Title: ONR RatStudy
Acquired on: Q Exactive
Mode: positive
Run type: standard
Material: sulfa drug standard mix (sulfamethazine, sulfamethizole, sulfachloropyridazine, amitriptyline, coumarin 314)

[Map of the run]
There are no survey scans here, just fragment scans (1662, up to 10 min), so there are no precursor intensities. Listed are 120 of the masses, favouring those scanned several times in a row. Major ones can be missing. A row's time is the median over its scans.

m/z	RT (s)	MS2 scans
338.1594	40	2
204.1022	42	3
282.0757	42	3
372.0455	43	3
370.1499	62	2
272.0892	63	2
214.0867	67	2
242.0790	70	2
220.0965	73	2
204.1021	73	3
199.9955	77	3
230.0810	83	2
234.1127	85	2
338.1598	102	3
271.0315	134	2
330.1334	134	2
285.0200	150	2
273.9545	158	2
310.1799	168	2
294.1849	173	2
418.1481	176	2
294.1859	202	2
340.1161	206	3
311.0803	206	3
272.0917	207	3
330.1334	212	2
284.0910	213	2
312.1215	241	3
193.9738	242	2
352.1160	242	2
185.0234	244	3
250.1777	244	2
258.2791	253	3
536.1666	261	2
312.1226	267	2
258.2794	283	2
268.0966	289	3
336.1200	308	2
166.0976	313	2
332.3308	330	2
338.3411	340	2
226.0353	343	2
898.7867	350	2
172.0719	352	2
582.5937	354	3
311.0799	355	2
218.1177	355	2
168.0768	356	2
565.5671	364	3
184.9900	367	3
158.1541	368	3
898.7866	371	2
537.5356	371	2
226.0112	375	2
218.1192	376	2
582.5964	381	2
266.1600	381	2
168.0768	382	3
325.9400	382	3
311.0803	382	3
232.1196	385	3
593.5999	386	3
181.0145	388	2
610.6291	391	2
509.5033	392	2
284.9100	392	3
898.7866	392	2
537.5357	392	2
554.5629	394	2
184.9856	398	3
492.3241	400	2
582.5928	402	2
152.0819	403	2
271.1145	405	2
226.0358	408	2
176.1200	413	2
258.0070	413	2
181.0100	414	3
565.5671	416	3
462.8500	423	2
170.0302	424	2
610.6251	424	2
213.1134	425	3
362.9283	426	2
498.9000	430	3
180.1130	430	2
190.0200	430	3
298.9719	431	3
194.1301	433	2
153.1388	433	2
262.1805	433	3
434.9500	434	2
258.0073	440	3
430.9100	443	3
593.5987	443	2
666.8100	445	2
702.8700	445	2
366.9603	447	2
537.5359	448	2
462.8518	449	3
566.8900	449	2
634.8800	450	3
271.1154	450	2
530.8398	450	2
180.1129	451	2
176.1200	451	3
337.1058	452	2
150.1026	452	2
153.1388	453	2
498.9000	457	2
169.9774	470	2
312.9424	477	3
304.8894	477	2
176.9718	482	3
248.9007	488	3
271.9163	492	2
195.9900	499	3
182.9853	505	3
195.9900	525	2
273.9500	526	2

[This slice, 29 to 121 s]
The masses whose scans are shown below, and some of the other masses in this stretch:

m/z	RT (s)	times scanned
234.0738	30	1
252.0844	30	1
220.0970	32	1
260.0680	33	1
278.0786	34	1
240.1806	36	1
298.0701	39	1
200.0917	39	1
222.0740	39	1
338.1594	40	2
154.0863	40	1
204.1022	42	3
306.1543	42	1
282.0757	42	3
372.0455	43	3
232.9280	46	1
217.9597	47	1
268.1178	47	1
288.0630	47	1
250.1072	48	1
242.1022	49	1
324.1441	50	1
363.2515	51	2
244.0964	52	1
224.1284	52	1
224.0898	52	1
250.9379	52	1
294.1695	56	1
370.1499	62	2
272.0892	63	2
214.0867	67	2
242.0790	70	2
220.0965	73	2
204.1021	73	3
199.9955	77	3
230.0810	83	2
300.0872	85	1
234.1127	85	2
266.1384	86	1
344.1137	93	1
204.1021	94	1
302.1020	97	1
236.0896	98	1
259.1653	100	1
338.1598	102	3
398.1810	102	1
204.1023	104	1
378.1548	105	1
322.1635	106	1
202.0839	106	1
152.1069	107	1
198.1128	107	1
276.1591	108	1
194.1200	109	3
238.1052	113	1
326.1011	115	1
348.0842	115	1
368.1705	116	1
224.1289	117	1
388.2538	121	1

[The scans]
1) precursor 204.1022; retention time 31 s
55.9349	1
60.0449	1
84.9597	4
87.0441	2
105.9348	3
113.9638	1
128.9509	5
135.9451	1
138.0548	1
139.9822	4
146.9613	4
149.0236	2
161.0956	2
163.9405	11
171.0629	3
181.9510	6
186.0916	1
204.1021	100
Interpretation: Reads as inorganic or metal-containing ion. A better scan would help confirm this.

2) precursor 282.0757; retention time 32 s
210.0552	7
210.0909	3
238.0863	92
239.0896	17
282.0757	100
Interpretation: Mass differences fit CO2 to 238.0863. Likely formula C16H11NO4 ([M+H]+, ion C16H12NO4+).

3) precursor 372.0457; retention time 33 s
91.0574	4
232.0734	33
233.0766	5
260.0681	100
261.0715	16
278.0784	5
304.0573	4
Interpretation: Formula candidates: C10H19N3O6PS2+, score 0.12. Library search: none.

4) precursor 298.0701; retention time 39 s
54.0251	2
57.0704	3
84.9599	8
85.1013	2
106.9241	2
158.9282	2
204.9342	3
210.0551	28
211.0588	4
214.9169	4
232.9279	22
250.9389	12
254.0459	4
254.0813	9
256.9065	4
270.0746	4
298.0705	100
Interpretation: Mass differences fit CO to 270.0746, CO2 to 254.0813. Small ions: 85.1013 C6H13+, 57.0704 C4H9+. No confident formula. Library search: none.

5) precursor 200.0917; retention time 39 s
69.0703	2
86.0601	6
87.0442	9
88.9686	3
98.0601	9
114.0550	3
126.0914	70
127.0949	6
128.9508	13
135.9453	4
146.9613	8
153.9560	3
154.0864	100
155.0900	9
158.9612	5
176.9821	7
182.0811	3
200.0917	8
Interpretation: Mass differences fit CH2O2 to 154.0864, C2H2O3 to 126.0914. Likely formula C9H13NO4 ([M+H]+, ion C9H14NO4+).
Candidates for C9H13NO4 [M+H]+, with the chance of each:
  0.13 4-(2,6-dioxopiperidin-1-yl)butanoic acid, O=C(O)CCCN1C(=O)CCCC1=O
  0.87 not listed

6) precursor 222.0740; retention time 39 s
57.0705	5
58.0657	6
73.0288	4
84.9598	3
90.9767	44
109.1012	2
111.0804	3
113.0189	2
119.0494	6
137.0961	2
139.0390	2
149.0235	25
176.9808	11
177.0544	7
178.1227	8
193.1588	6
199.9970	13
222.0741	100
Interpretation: Elutes with scan 5, and together they fit one molecule, C9H13NO4, as [M+H]+ there and [M+Na]+ here. So this ion is probably C9H13NNaO4+.

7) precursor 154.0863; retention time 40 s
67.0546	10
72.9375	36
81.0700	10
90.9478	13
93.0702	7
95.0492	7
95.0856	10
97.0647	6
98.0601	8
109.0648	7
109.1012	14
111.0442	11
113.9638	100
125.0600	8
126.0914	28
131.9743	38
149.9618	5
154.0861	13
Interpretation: Mass differences fit CO to 126.0914. Ion formula probably C8H12NO2+. Much of the strong signal is not assigned to this ion.

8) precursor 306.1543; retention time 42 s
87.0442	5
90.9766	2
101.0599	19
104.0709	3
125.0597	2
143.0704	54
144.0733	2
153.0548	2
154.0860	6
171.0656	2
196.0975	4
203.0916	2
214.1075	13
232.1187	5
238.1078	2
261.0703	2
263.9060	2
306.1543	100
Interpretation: Small ions: 87.0442 C4H7O2+. Formula candidates: C13H24NO7+, score 0.40. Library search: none.

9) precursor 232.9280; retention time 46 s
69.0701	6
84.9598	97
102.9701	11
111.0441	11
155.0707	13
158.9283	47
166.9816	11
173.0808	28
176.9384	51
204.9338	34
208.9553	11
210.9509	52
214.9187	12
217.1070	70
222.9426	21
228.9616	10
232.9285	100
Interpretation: Reads as inorganic or metal-containing ion.

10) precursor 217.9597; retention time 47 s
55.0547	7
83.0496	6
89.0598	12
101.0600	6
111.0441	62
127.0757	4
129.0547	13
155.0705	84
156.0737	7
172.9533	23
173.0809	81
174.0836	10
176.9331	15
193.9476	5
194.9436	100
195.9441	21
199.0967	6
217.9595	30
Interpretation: Reads as inorganic or metal-containing ion. A better scan would help confirm this.

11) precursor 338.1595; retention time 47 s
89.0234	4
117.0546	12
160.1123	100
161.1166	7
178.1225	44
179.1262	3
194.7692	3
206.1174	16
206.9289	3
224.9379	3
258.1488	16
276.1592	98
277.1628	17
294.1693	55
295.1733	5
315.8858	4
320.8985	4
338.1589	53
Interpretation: Mass differences fit CO2 to 294.1693, C5H8O4 to 206.1174. Likely formula C17H23NO6 ([M+H]+, ion C17H24NO6+).

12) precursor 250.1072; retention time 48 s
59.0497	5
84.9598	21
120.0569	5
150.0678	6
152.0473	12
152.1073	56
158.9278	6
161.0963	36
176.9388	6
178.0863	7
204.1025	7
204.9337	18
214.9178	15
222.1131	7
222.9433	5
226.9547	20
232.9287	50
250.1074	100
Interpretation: Mass differences fit CO to 222.1131, CH2O2 to 204.1025. Ion formula probably C11H17NNaO4+. This ion alone may not settle the call.

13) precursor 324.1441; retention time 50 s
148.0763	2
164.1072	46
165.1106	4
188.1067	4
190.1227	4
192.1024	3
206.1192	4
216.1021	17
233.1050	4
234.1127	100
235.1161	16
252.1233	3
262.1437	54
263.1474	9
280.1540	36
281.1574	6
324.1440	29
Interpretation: Mass differences fit CO2 to 280.1540. Ion formula probably C16H22NO6+.

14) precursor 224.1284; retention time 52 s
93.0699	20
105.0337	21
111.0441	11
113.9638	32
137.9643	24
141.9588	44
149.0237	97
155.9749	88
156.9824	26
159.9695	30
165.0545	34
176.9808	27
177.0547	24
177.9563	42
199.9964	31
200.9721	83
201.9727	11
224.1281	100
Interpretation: Mass differences fit C3H9N to 165.0545. Ion formula probably C12H18NO3+. This spectrum alone may not be enough to confirm it. Much of the strong signal is not assigned to this ion.

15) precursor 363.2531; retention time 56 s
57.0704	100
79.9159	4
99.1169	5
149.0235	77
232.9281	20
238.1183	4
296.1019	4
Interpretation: Likely formula C22H34O4 ([M+H]+, ion C22H35O4+). Class: Benzene and substituted derivatives.
Candidates for C22H34O4 [M+H]+, with the chance of each:
  0.24 Diisoheptyl phthalate, CC(C)CCCCOC(=O)c1ccccc1C(=O)OCCCCC(C)C
  0.23 Diheptyl phthalate, CCCCCCCOC(=O)c1ccccc1C(=O)OCCCCCCC
  0.53 not listed

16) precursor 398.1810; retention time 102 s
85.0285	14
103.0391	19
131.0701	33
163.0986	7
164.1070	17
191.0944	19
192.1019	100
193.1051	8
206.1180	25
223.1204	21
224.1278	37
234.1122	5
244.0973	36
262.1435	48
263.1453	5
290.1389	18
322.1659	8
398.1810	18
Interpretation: Ion formula probably C19H28NO8+. A better scan would help confirm this.

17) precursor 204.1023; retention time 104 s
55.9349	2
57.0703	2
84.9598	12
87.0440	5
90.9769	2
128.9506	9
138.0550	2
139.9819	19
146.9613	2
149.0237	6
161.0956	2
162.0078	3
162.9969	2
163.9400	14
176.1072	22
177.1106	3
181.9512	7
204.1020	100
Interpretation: Mass differences fit CO to 176.1072, HNCO to 161.0956. Ion formula probably C12H14NO2+. A better scan would help confirm this.

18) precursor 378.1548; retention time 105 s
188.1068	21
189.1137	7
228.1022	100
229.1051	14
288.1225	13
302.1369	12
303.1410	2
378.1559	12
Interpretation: Formula candidates: C19H24NO7+, score 0.62. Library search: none.

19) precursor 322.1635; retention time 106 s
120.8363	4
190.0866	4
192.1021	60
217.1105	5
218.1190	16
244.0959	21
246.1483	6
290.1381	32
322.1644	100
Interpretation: Mass differences fit CH4O to 290.1381. Ion formula probably C17H24NO5+.

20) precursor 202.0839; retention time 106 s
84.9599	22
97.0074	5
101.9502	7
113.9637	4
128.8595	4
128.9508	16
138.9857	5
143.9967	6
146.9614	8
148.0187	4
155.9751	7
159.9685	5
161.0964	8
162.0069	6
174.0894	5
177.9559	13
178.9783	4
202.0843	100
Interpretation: Mass differences fit CO to 174.0894. Ion formula probably C10H13NNaO2+. This ion alone may not settle the call.

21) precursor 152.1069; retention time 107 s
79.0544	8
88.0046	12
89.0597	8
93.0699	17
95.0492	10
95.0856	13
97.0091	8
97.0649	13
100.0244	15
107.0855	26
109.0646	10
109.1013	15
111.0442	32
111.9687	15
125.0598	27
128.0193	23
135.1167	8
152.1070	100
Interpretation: Mass differences fit HNCO to 109.1013, CH3NO to 107.0855. Ion formula probably C9H14NO+.

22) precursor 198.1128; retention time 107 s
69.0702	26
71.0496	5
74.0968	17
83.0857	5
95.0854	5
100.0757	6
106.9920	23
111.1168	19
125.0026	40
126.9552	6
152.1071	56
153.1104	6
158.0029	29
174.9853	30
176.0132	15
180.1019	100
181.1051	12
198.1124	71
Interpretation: Mass differences fit H2O to 180.1019, CH2O2 to 152.1071, C5H7NO3 to 69.0702. Likely formula C10H15NO3 ([M+H]+, ion C10H16NO3+).

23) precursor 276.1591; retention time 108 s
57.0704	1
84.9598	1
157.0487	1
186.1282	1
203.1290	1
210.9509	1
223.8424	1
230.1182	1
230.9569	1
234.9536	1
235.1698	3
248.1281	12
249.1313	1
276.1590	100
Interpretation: Mass differences fit C2H4 to 248.1281. Ion formula probably C16H22NO3+.

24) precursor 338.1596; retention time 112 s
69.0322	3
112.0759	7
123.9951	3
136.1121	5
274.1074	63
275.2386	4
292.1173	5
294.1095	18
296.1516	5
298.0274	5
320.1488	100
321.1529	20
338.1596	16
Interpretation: Likely formula C17H23NO6 ([M+H]+, ion C17H24NO6+).

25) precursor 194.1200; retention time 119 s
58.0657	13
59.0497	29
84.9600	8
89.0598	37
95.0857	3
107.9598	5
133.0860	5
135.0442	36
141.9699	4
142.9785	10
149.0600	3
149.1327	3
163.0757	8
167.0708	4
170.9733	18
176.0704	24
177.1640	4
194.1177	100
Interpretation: Likely formula C11H15NO2 ([M+H]+, ion C11H16NO2+).

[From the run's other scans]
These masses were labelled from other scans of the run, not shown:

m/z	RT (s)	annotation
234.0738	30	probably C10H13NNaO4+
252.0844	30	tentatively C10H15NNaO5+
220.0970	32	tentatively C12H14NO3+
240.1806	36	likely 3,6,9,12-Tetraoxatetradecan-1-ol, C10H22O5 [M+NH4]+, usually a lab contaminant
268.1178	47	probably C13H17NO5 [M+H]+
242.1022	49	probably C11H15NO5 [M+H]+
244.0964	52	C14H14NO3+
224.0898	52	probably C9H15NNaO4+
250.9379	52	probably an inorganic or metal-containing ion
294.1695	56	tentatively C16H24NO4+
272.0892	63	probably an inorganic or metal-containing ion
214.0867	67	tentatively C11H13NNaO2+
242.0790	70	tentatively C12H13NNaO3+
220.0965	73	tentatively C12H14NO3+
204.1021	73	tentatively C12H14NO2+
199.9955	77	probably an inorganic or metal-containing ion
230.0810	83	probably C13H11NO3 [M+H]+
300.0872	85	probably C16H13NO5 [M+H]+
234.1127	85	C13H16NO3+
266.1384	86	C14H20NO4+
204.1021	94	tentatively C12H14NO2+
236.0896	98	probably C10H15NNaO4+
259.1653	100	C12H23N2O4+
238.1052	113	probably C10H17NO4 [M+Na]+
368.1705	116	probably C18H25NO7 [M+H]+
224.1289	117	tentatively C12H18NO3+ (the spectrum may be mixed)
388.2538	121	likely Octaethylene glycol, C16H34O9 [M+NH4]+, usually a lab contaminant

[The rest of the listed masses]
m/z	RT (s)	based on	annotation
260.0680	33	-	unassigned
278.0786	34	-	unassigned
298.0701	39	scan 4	unassigned
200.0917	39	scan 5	probably C9H13NO4 [M+H]+
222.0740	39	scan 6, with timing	probably [M+Na]+ of the molecule that gives 200.0917 (C9H13NO4)
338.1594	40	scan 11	probably C17H23NO6 [M+H]+
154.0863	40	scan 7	tentatively C8H12NO2+ (the spectrum may be mixed)
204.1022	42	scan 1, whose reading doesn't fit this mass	unassigned
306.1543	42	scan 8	unassigned
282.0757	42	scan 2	probably C16H11NO4 [M+H]+
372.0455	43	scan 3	unassigned
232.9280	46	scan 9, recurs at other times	probably an inorganic or metal-containing ion (perhaps background, or a peak's tail)
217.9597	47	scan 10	probably an inorganic or metal-containing ion
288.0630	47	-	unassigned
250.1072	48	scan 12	tentatively C11H17NNaO4+
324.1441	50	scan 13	tentatively C16H22NO6+
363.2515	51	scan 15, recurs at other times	probably C22H34O4 [M+H]+ (perhaps background, or a peak's tail)
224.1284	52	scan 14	tentatively C12H18NO3+ (the spectrum may be mixed)
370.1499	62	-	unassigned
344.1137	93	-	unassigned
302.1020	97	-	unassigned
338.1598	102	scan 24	probably C17H23NO6 [M+H]+
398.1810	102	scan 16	tentatively C19H28NO8+
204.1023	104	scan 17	tentatively C12H14NO2+
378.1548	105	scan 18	unassigned
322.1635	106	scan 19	tentatively C17H24NO5+
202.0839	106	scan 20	tentatively C10H13NNaO2+
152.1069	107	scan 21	tentatively C9H14NO+
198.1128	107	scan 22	probably C10H15NO3 [M+H]+
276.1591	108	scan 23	tentatively C16H22NO3+
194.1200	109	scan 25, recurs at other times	probably C11H15NO2 [M+H]+ (perhaps background, or a peak's tail)
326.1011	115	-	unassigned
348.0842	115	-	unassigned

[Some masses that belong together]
- At 39 s, 2 masses probably come from one molecule, C9H13NO4: 200.0917 [M+H]+ and 222.0740 [M+Na]+.